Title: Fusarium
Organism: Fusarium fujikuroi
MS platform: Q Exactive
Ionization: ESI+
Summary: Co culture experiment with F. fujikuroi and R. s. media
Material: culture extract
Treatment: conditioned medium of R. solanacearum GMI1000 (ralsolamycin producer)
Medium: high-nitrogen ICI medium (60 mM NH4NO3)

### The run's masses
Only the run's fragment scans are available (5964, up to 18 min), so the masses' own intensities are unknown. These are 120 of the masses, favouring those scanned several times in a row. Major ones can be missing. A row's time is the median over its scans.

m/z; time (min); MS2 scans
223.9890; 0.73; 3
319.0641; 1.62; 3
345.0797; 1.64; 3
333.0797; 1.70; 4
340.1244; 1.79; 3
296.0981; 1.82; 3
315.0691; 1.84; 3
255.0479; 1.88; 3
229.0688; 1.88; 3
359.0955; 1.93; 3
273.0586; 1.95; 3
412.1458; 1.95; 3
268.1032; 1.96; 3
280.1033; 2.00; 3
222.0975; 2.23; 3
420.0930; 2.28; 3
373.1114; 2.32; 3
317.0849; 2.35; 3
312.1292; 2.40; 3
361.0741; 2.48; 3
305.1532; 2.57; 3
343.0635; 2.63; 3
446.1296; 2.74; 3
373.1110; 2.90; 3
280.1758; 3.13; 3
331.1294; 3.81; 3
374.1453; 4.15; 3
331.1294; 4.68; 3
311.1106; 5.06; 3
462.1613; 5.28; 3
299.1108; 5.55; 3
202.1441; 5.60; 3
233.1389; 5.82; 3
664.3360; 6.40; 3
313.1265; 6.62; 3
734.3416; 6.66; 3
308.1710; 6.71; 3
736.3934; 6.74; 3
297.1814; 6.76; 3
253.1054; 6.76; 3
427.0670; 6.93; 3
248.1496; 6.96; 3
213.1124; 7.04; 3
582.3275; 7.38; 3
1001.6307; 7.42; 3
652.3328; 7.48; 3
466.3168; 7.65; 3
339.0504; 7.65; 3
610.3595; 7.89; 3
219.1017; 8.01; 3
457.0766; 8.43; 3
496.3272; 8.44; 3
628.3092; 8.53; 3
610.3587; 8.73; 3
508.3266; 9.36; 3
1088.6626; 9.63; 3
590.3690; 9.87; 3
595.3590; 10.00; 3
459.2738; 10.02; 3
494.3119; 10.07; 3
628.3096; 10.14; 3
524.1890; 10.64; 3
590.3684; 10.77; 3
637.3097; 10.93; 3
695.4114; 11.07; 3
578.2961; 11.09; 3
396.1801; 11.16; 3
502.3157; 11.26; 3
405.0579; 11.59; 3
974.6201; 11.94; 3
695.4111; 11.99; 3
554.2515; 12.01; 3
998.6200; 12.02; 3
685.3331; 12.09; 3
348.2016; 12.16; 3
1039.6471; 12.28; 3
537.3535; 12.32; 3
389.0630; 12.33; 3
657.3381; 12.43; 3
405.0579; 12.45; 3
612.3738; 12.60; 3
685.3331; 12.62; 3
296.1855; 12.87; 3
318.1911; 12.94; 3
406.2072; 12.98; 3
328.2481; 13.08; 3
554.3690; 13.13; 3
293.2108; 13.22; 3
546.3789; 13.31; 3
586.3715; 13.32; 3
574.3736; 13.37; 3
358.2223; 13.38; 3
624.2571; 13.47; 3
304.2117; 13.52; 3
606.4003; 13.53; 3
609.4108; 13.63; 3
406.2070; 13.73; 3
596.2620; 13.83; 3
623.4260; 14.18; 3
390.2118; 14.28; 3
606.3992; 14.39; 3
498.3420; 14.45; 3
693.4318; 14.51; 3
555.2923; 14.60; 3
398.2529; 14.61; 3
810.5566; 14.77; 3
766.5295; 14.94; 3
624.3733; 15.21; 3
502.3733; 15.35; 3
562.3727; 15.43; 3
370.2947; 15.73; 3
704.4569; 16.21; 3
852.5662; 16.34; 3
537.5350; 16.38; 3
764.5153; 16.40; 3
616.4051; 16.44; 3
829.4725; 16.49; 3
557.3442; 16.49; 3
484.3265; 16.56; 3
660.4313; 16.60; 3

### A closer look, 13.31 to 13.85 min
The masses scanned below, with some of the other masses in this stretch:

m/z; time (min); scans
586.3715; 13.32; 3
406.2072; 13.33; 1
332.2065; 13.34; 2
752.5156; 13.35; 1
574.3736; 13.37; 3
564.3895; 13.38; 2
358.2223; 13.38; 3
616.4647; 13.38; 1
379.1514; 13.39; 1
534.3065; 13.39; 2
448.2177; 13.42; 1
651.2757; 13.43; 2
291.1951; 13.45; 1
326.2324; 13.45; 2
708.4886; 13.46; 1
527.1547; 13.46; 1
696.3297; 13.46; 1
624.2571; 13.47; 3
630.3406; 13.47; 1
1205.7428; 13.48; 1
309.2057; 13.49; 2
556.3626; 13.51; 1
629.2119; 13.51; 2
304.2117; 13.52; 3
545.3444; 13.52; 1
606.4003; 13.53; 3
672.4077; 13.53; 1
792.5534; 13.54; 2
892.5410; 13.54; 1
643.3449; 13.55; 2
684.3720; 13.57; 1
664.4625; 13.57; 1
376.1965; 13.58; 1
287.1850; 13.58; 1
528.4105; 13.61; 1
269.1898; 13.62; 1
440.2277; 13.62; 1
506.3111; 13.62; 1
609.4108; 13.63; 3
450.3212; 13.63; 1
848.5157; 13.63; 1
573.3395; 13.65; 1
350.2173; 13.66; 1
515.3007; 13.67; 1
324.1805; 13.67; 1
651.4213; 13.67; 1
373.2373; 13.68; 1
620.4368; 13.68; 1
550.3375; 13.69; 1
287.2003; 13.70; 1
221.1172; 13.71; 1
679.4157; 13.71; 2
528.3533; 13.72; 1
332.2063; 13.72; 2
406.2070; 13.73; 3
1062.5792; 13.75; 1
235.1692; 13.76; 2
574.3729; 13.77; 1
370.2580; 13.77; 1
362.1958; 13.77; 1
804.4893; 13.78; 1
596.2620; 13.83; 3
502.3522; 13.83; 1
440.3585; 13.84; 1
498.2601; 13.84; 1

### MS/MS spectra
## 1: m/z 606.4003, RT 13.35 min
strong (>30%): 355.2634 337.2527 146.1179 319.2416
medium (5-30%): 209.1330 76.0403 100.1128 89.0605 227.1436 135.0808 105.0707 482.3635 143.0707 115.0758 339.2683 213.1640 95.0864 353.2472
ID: Ion formula probably C34H56NO8+. Estimated probability 0.82.
Peak formulas, by exact mass: m/z 76.0403 C2H6NO2+; m/z 95.0864 C7H11+; m/z 100.1128 C6H14N+; m/z 105.0707 C8H9+; m/z 115.0758 C6H11O2+; m/z 135.0808 C9H11O+; m/z 146.1179 C7H16NO2+; m/z 209.1330 C16H17+; m/z 213.1640 C16H21+; m/z 227.1436 C16H19O+; m/z 337.2527 C24H33O+; m/z 339.2683 C24H35O+; m/z 355.2634 C24H35O2+; m/z 482.3635 C31H48NO3+

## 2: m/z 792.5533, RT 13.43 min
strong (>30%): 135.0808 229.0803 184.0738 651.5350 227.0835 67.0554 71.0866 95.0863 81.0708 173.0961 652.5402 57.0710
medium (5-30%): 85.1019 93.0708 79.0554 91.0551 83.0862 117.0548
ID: Ion formula C45H79NO8P+; adduct and structure open. Estimated probability 0.99. Class: Glycerophospholipids.
Peak formulas, by exact mass: m/z 57.0710 C4H9+; m/z 67.0554 C5H7+; m/z 71.0866 C5H11+; m/z 79.0554 C6H7+; m/z 81.0708 C6H9+; m/z 83.0862 C6H11+; m/z 85.1019 C6H13+; m/z 91.0551 C7H7+; m/z 93.0708 C7H9+; m/z 95.0863 C7H11+; m/z 117.0548 C5H9O3+; m/z 135.0808 C9H11O+; m/z 173.0961 C12H13O+; m/z 184.0738 C5H15NO4P+; m/z 227.0835 C11H16O3P+

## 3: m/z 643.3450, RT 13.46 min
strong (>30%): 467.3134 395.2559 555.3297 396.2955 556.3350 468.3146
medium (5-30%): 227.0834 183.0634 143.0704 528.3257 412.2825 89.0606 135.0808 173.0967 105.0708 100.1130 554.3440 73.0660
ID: Likely formula C34H52O10 ([M+Na]+, ion C34H52NaO10+). Estimated probability 0.76.
Peak formulas, by exact mass: m/z 73.0660 C4H9O+; m/z 105.0708 C8H9+; m/z 135.0808 C9H11O+; m/z 173.0967 C12H13O+; m/z 183.0634 C7H12NaO4+; m/z 395.2559 C24H36NaO3+; m/z 467.3134 C28H44NaO4+; m/z 555.3297 C31H48NaO7+ (C3H4O3 lost)

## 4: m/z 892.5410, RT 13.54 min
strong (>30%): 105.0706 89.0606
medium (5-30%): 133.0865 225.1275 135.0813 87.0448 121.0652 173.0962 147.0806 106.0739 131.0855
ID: Likely formula C48H74O14 ([M+NH4]+, ion C48H78NO14+). Estimated probability 0.94. Class: Benzene and substituted derivatives.
Peak formulas, by exact mass: m/z 87.0448 C4H7O2+; m/z 105.0706 C8H9+; m/z 121.0652 C8H9O+; m/z 131.0855 C10H11+; m/z 135.0813 C9H11O+; m/z 147.0806 C10H11O+; m/z 173.0962 C12H13O+; m/z 225.1275 C16H17O+

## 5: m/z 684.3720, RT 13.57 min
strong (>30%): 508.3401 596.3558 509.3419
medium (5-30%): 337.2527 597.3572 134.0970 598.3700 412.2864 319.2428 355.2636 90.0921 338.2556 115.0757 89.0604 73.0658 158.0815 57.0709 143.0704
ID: Precursor loses C6H8O6 to 508.3401. Small ions: 158.0815 C7H12NO3+, 134.0970 C9H12N+, 115.0757 C6H11O2+, 90.0921 C4H12NO+, 89.0604 C4H9O2+.

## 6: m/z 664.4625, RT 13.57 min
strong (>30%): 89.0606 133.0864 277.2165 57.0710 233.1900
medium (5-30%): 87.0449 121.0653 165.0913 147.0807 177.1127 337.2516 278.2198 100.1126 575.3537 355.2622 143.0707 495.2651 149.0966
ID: Likely formula C34H62O11 ([M+NH4]+, ion C34H66NO11+). Estimated probability 0.95.
Candidates for C34H62O11 [M+NH4]+, with the chance of each: Oxtoxynol-10, CC(C)(C)CC(C)(C)c1ccc(OCCOCCOCCOCCOCCOCCOCCOCCOCCOCCO)cc1 0.48; CCCCCCCCc1ccc(OCCOCCOCCOCCOCCOCCOCCOCCOCCOCCO)cc1 0.10; none of these 0.42
Peak formulas, by exact mass: m/z 57.0710 C4H9+; m/z 87.0449 C4H7O2+; m/z 89.0606 C4H9O2+; m/z 121.0653 C8H9O+; m/z 133.0864 C6H13O3+; m/z 147.0807 C10H11O+; m/z 149.0966 C10H13O+; m/z 165.0913 C10H13O2+; m/z 177.1127 C8H17O4+; m/z 233.1900 C16H25O+; m/z 277.2165 C18H29O2+

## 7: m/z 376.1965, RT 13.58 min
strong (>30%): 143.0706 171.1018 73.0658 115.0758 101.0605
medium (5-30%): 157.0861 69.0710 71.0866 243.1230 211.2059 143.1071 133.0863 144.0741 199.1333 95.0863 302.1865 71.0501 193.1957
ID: Ion formula probably C17H30NO8+. Estimated probability 0.60.
Peak formulas, by exact mass: m/z 69.0710 C5H9+; m/z 71.0501 C4H7O+; m/z 71.0866 C5H11+; m/z 73.0658 C4H9O+; m/z 95.0863 C7H11+; m/z 101.0605 C5H9O2+; m/z 115.0758 C6H11O2+; m/z 133.0863 C6H13O3+; m/z 143.1071 C8H15O2+; m/z 157.0861 C8H13O3+; m/z 171.1018 C9H15O3+; m/z 193.1957 C14H25+; m/z 199.1333 C11H19O3+; m/z 211.2059 C14H27O+; m/z 243.1230 C12H19O5+

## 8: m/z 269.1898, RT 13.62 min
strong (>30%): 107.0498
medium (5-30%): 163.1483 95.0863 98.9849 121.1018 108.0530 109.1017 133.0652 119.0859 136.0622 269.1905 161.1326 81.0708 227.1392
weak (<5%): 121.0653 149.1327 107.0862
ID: Ion formula C19H25O+; adduct and structure open. Estimated probability 0.99.
Peak formulas, by exact mass: m/z 81.0708 C6H9+; m/z 95.0863 C7H11+; m/z 107.0498 C7H7O+; m/z 107.0862 C8H11+; m/z 109.1017 C8H13+; m/z 119.0859 C9H11+; m/z 121.0653 C8H9O+; m/z 121.1018 C9H13+; m/z 133.0652 C9H9O+; m/z 149.1327 C11H17+; m/z 161.1326 C12H17+; m/z 163.1483 C12H19+; m/z 269.1905 precursor

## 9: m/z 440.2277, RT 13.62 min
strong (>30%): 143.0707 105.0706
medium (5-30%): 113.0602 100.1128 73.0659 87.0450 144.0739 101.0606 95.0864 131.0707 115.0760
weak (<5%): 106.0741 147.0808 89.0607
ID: Ion formula probably C22H34NO8+. Estimated probability 0.60.
Peak formulas, by exact mass: m/z 73.0659 C4H9O+; m/z 87.0450 C4H7O2+; m/z 89.0607 C4H9O2+; m/z 95.0864 C7H11+; m/z 101.0606 C5H9O2+; m/z 105.0706 C8H9+; m/z 113.0602 C6H9O2+; m/z 115.0760 C6H11O2+; m/z 131.0707 C6H11O3+; m/z 147.0808 C10H11O+

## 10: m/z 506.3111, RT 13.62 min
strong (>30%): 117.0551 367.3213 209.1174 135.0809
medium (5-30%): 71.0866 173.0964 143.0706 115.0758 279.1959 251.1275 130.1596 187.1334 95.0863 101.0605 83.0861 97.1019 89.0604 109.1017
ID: Likely formula C28H40O7 ([M+NH4]+, ion C28H44NO7+). Estimated probability 0.95.
Peak formulas, by exact mass: m/z 71.0866 C5H11+; m/z 83.0861 C6H11+; m/z 95.0863 C7H11+; m/z 97.1019 C7H13+; m/z 101.0605 C5H9O2+; m/z 109.1017 C8H13+; m/z 115.0758 C6H11O2+; m/z 117.0551 C5H9O3+; m/z 135.0809 C9H11O+; m/z 173.0964 C12H13O+; m/z 187.1334 C10H19O3+; m/z 209.1174 C12H17O3+; m/z 279.1959 C17H27O3+

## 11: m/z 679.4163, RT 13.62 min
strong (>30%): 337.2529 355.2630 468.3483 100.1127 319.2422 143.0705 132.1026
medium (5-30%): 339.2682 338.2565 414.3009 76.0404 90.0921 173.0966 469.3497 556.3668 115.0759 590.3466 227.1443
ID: Formula candidates: C36H59N2O10+ 0.20. Small ions: 132.1026 C6H14NO2+, 115.0759 C6H11O2+, 100.1127 C6H14N+, 90.0921 C4H12NO+.

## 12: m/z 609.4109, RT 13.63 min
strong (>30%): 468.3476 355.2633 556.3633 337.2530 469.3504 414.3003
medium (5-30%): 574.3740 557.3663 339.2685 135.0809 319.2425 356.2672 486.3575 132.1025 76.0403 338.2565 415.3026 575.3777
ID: Likely formula C33H53NO8 ([M+NH4]+, ion C33H57N2O8+). Estimated probability 0.81.
Candidates for C33H53NO8 [M+NH4]+, with the chance of each: CC(CCC(=O)NCC(=O)O)C1CCC2C3CCC4CC(OC(=O)CCCCCC(=O)O)CCC4(C)C3CC(O)C12C (in silico) 0.05; CC(CCC(=O)NCC(=O)O)C1CCC2C3C(O)CC4CC(OC(=O)CCCCCC(=O)O)CCC4(C)C3CCC12C (in silico) 0.05; none of these 0.90
Peak formulas, by exact mass: m/z 76.0403 C2H6NO2+; m/z 132.1025 C6H14NO2+; m/z 135.0809 C9H11O+; m/z 319.2425 C24H31+; m/z 339.2685 C24H35O+; m/z 355.2633 C24H35O2+; m/z 414.3003 C26H40NO3+; m/z 468.3476 C30H46NO3+; m/z 556.3633 C33H50NO6+ (2 H2O + NH3 lost); m/z 574.3740 C33H52NO7+ (H2O + NH3 lost)

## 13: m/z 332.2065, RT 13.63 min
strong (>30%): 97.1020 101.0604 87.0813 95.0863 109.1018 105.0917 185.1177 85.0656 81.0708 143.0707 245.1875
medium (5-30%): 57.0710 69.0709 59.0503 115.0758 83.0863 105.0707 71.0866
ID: Likely formula C16H26O6 ([M+NH4]+, ion C16H30NO6+). Estimated probability 0.80.
Peak formulas, by exact mass: m/z 57.0710 C4H9+; m/z 59.0503 C3H7O+; m/z 69.0709 C5H9+; m/z 71.0866 C5H11+; m/z 81.0708 C6H9+; m/z 83.0863 C6H11+; m/z 85.0656 C5H9O+; m/z 87.0813 C5H11O+; m/z 95.0863 C7H11+; m/z 97.1020 C7H13+; m/z 101.0604 C5H9O2+; m/z 105.0707 C8H9+; m/z 105.0917 C5H13O2+; m/z 109.1018 C8H13+; m/z 115.0758 C6H11O2+; m/z 185.1177 C10H17O3+

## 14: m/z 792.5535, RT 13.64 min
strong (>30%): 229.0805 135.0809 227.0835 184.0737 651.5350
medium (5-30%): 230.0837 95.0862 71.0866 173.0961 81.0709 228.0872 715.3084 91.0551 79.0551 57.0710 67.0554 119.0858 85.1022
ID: Ion formula C45H79NO8P+; adduct and structure open. Estimated probability 0.99. Class: Glycerophospholipids.
Peak formulas, by exact mass: m/z 57.0710 C4H9+; m/z 67.0554 C5H7+; m/z 71.0866 C5H11+; m/z 79.0551 C6H7+; m/z 81.0709 C6H9+; m/z 85.1022 C6H13+; m/z 91.0551 C7H7+; m/z 95.0862 C7H11+; m/z 119.0858 C9H11+; m/z 135.0809 C9H11O+; m/z 173.0961 C12H13O+; m/z 184.0737 C5H15NO4P+; m/z 227.0835 C11H16O3P+

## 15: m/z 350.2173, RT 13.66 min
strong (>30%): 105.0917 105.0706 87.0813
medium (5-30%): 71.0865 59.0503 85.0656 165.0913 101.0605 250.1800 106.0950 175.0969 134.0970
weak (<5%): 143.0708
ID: Ion formula C16H32NO7+; adduct and structure open. This ion alone may not settle the call. Estimated probability 0.95.
Peak formulas, by exact mass: m/z 59.0503 C3H7O+; m/z 71.0865 C5H11+; m/z 85.0656 C5H9O+; m/z 87.0813 C5H11O+; m/z 101.0605 C5H9O2+; m/z 105.0706 C8H9+; m/z 105.0917 C5H13O2+; m/z 134.0970 C9H12N+; m/z 165.0913 C10H13O2+; m/z 175.0969 C8H15O4+; m/z 250.1800 C15H24NO2+

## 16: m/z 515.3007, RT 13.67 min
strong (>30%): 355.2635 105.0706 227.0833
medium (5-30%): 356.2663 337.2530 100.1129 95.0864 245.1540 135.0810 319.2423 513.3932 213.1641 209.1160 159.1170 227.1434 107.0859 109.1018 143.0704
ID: Ion formula probably C30H43O7+. Estimated probability 0.68.
Peak formulas, by exact mass: m/z 95.0864 C7H11+; m/z 105.0706 C8H9+; m/z 107.0859 C8H11+; m/z 109.1018 C8H13+; m/z 135.0810 C9H11O+; m/z 159.1170 C12H15+; m/z 213.1641 C16H21+; m/z 227.1434 C16H19O+; m/z 245.1540 C16H21O2+; m/z 319.2423 C24H31+; m/z 337.2530 C24H33O+; m/z 355.2635 C24H35O2+

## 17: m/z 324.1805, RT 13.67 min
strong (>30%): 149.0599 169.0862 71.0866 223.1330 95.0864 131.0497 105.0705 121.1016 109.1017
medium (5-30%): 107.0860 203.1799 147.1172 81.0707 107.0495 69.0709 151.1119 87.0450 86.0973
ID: Ion formula probably C17H26NO5+. Estimated probability 0.87.
Peak formulas, by exact mass: m/z 69.0709 C5H9+; m/z 71.0866 C5H11+; m/z 81.0707 C6H9+; m/z 87.0450 C4H7O2+; m/z 95.0864 C7H11+; m/z 105.0705 C8H9+; m/z 107.0495 C7H7O+; m/z 107.0860 C8H11+; m/z 109.1017 C8H13+; m/z 121.1016 C9H13+; m/z 131.0497 C9H7O+; m/z 147.1172 C11H15+; m/z 149.0599 C9H9O2+; m/z 151.1119 C10H15O+; m/z 169.0862 C9H13O3+; m/z 203.1799 C15H23+; m/z 223.1330 C13H19O3+

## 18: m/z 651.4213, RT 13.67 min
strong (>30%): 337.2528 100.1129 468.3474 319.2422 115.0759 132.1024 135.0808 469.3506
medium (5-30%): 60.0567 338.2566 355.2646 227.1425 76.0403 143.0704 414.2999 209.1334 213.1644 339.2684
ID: Ion formula C35H59N2O9+; adduct and structure open. Estimated probability 0.99. Class: Steroids and steroid derivatives.
Peak formulas, by exact mass: m/z 76.0403 C2H6NO2+; m/z 100.1129 C6H14N+; m/z 115.0759 C6H11O2+; m/z 132.1024 C6H14NO2+; m/z 135.0808 C9H11O+; m/z 209.1334 C16H17+; m/z 213.1644 C16H21+; m/z 319.2422 C24H31+; m/z 337.2528 C24H33O+; m/z 339.2684 C24H35O+; m/z 355.2646 C24H35O2+; m/z 468.3474 C30H46NO3+

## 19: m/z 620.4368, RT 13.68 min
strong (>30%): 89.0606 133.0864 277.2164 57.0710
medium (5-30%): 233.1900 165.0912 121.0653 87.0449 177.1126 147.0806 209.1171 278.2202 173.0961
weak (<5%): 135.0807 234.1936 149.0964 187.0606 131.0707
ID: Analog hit: Nonoxynol-9 | CCCCCCCCCc1ccc(OCCOCCOCCOCCOCCOCCOCCOCCOCCO)cc1 | [M+NH4]+ | delta -14.0157 | -CH2. Formula C32H58O10, [M+NH4]+. Suggests one CH2 fewer (demethylated form or lower homolog). The link is tentative.
Peak formulas, by exact mass: m/z 57.0710 C4H9+; m/z 87.0449 C4H7O2+; m/z 89.0606 C4H9O2+; m/z 121.0653 C8H9O+; m/z 131.0707 C6H11O3+; m/z 133.0864 C6H13O3+; m/z 135.0807 C9H11O+; m/z 147.0806 C10H11O+; m/z 149.0964 C10H13O+; m/z 165.0912 C10H13O2+; m/z 177.1126 C8H17O4+; m/z 209.1171 C12H17O3+; m/z 233.1900 C16H25O+; m/z 277.2164 C18H29O2+

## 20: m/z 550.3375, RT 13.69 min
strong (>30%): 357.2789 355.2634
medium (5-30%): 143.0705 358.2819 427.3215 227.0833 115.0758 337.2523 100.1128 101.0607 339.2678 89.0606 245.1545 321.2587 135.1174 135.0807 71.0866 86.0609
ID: Ion formula probably C30H48NO8+. Estimated probability 0.88.
Peak formulas, by exact mass: m/z 71.0866 C5H11+; m/z 86.0609 C4H8NO+; m/z 100.1128 C6H14N+; m/z 101.0607 C5H9O2+; m/z 115.0758 C6H11O2+; m/z 135.0807 C9H11O+; m/z 135.1174 C10H15+; m/z 245.1545 C16H21O2+; m/z 321.2587 C24H33+; m/z 355.2634 C24H35O2+; m/z 357.2789 C24H37O2+; m/z 427.3215 C28H43O3+

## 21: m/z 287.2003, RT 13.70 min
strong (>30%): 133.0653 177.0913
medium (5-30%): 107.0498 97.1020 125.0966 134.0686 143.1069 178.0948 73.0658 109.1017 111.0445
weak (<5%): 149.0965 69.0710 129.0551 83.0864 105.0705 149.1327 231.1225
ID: Ion formula C19H27O2+; adduct and structure open. Estimated probability 1.00.
Peak formulas, by exact mass: m/z 69.0710 C5H9+; m/z 73.0658 C4H9O+; m/z 83.0864 C6H11+; m/z 97.1020 C7H13+; m/z 105.0705 C8H9+; m/z 107.0498 C7H7O+; m/z 109.1017 C8H13+; m/z 111.0445 C6H7O2+; m/z 125.0966 C8H13O+; m/z 133.0653 C9H9O+; m/z 143.1069 C8H15O2+; m/z 149.0965 C10H13O+; m/z 149.1327 C11H17+; m/z 177.0913 C11H13O2+

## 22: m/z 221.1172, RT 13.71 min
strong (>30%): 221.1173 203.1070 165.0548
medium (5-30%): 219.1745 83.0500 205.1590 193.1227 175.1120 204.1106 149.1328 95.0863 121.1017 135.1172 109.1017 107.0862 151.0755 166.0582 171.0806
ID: Likely formula C13H16O3 ([M+H]+, ion C13H17O3+). Estimated probability 0.95.
Peak formulas, by exact mass: m/z 83.0500 C5H7O+; m/z 95.0863 C7H11+; m/z 107.0862 C8H11+; m/z 109.1017 C8H13+; m/z 121.1017 C9H13+; m/z 135.1172 C10H15+ (C3H2O3 lost); m/z 149.1328 C11H17+ (C2O3 lost); m/z 151.0755 C9H11O2+ (C4H6O lost); m/z 165.0548 C9H9O3+ (C4H8 lost); m/z 171.0806 C12H11O+; m/z 175.1120 C12H15O+ (CH2O2 lost); m/z 193.1227 C12H17O2+ (CO lost); m/z 203.1070 C13H15O2+ (H2O lost); m/z 221.1173 precursor

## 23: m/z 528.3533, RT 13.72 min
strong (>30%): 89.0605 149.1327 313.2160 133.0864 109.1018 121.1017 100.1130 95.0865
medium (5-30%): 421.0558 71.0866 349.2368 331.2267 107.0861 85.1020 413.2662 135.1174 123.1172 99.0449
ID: Small ions: 149.1327 C11H17+, 135.1174 C10H15+, 133.0864 C6H13O3+, 123.1172 C9H15+, 121.1017 C9H13+, 109.1018 C8H13+, 107.0861 C8H11+, 100.1130 C6H14N+, 99.0449 C5H7O2+, 95.0865 C7H11+, 89.0605 C4H9O2+, 85.1020 C6H13+.

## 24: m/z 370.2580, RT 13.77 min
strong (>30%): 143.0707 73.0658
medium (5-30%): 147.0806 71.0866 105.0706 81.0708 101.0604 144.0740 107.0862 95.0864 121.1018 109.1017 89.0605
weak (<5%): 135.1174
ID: Ion formula C20H36NO5+; adduct and structure open. Estimated probability 0.99.
Peak formulas, by exact mass: m/z 71.0866 C5H11+; m/z 73.0658 C4H9O+; m/z 81.0708 C6H9+; m/z 95.0864 C7H11+; m/z 101.0604 C5H9O2+; m/z 105.0706 C8H9+; m/z 107.0862 C8H11+; m/z 109.1017 C8H13+; m/z 121.1018 C9H13+; m/z 135.1174 C10H15+; m/z 147.0806 C10H11O+

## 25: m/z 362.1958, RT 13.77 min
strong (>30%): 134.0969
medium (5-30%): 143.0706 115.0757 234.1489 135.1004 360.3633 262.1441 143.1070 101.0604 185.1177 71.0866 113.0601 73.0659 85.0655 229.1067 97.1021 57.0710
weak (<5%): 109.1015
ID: Ion formula probably C20H28NO5+. Estimated probability 0.88.
Peak formulas, by exact mass: m/z 57.0710 C4H9+; m/z 71.0866 C5H11+; m/z 73.0659 C4H9O+; m/z 85.0655 C5H9O+; m/z 97.1021 C7H13+; m/z 101.0604 C5H9O2+; m/z 109.1015 C8H13+; m/z 113.0601 C6H9O2+; m/z 115.0757 C6H11O2+; m/z 134.0969 C9H12N+; m/z 143.1070 C8H15O2+; m/z 185.1177 C10H17O3+; m/z 234.1489 C14H20NO2+; m/z 262.1441 C15H20NO3+

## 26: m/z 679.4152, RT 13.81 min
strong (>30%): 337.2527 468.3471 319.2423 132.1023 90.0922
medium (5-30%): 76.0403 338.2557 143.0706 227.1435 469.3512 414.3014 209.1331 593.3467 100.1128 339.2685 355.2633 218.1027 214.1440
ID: Formula candidates: C36H59N2O10+ 0.23. Small ions: 132.1023 C6H14NO2+, 100.1128 C6H14N+, 90.0922 C4H12NO+, 76.0403 C2H6NO2+.

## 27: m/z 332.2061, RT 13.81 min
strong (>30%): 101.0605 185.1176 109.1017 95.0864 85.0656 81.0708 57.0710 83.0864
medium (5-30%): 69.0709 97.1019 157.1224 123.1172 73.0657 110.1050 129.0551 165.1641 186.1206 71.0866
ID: Likely formula C16H26O6 ([M+NH4]+, ion C16H30NO6+). Estimated probability 0.97.
Peak formulas, by exact mass: m/z 57.0710 C4H9+; m/z 69.0709 C5H9+; m/z 71.0866 C5H11+; m/z 73.0657 C4H9O+; m/z 81.0708 C6H9+; m/z 83.0864 C6H11+; m/z 85.0656 C5H9O+; m/z 95.0864 C7H11+; m/z 97.1019 C7H13+; m/z 101.0605 C5H9O2+; m/z 109.1017 C8H13+; m/z 123.1172 C9H15+; m/z 129.0551 C6H9O3+; m/z 157.1224 C9H17O2+; m/z 165.1641 C12H21+; m/z 185.1176 C10H17O3+

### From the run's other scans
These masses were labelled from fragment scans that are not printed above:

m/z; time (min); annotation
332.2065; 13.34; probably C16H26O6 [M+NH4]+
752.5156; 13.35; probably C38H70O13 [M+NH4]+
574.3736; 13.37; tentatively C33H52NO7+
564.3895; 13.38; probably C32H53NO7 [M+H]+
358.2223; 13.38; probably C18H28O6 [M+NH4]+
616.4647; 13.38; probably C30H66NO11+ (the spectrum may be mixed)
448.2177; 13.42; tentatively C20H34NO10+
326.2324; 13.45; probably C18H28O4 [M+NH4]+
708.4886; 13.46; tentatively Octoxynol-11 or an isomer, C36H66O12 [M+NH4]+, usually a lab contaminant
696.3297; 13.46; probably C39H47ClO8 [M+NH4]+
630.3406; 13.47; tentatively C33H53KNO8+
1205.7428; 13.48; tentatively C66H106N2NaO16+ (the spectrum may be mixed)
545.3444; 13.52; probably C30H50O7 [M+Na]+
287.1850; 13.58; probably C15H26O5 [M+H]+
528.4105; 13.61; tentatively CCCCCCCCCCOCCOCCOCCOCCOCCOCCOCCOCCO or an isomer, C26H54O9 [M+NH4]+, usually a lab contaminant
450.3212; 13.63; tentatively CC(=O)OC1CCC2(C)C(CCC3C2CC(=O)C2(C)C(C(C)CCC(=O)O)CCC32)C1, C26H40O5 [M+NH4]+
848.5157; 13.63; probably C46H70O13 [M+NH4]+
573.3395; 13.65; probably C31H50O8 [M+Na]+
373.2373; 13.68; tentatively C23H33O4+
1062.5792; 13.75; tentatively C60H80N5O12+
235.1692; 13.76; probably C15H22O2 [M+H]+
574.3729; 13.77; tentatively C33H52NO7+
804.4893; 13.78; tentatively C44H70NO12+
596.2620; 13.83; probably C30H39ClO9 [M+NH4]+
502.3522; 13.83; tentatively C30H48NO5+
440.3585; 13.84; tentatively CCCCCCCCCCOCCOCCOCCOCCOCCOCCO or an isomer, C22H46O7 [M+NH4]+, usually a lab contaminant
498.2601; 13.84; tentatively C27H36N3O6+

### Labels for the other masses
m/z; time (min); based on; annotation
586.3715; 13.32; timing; probably [M+Na]+ of the molecule that gives 564.3895 (C32H53NO7)
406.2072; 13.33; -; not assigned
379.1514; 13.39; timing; probably [M+K]+ of the molecule that gives 358.2223 (C18H28O6)
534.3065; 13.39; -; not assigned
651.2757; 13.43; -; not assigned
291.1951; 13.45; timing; probably [M+H-H2O]+ of the molecule that gives 326.2324 (C18H28O4)
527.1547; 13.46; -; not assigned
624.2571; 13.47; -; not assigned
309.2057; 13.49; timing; probably [M+H]+ of the molecule that gives 326.2324 (C18H28O4)
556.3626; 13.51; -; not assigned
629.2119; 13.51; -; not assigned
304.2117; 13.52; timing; probably [M+NH4]+ of the molecule that gives 287.1850 (C15H26O5)
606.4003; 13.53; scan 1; tentatively C34H56NO8+
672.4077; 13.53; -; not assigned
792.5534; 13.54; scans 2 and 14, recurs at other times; C45H79NO8P+ (perhaps background, or a peak's tail)
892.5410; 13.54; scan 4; probably C48H74O14 [M+NH4]+
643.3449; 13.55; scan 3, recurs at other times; probably C34H52O10 [M+Na]+ (perhaps background, or a peak's tail)
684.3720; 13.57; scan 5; not assigned
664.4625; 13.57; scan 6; probably C34H62O11 [M+NH4]+
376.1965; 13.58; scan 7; tentatively C17H30NO8+
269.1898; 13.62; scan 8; C19H25O+
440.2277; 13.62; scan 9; tentatively C22H34NO8+
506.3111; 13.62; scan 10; probably C28H40O7 [M+NH4]+
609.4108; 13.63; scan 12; probably C33H53NO8 [M+NH4]+
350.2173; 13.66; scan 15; probably C16H32NO7+
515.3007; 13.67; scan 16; tentatively C30H43O7+
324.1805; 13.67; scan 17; tentatively C17H26NO5+
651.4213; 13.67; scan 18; C35H59N2O9+
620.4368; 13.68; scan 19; probably C32H58O10 [M+NH4]+
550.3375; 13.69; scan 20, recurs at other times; tentatively C30H48NO8+ (perhaps background, or a peak's tail)
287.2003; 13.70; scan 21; C19H27O2+
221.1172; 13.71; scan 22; probably C13H16O3 [M+H]+
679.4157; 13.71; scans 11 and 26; not assigned
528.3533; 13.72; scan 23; not assigned
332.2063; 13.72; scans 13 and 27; probably C16H26O6 [M+NH4]+
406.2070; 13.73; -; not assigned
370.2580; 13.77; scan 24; C20H36NO5+
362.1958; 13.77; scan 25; tentatively C20H28NO5+

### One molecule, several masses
- At 13.38 min, 2 masses probably come from one molecule, C32H53NO7: 564.3895 [M+H]+ and 586.3715 [M+Na]+.
- At 13.38 min, 2 masses probably come from one molecule, C18H28O6: 358.2223 [M+NH4]+ and 379.1514 [M+K]+.
- At 13.45 min, 3 masses probably come from one molecule, C18H28O4: 326.2324 [M+NH4]+, 309.2057 [M+H]+ and 291.1951 [M+H-H2O]+.
- At 13.58 min, 2 masses probably come from one molecule, C15H26O5: 287.1850 [M+H]+ and 304.2117 [M+NH4]+.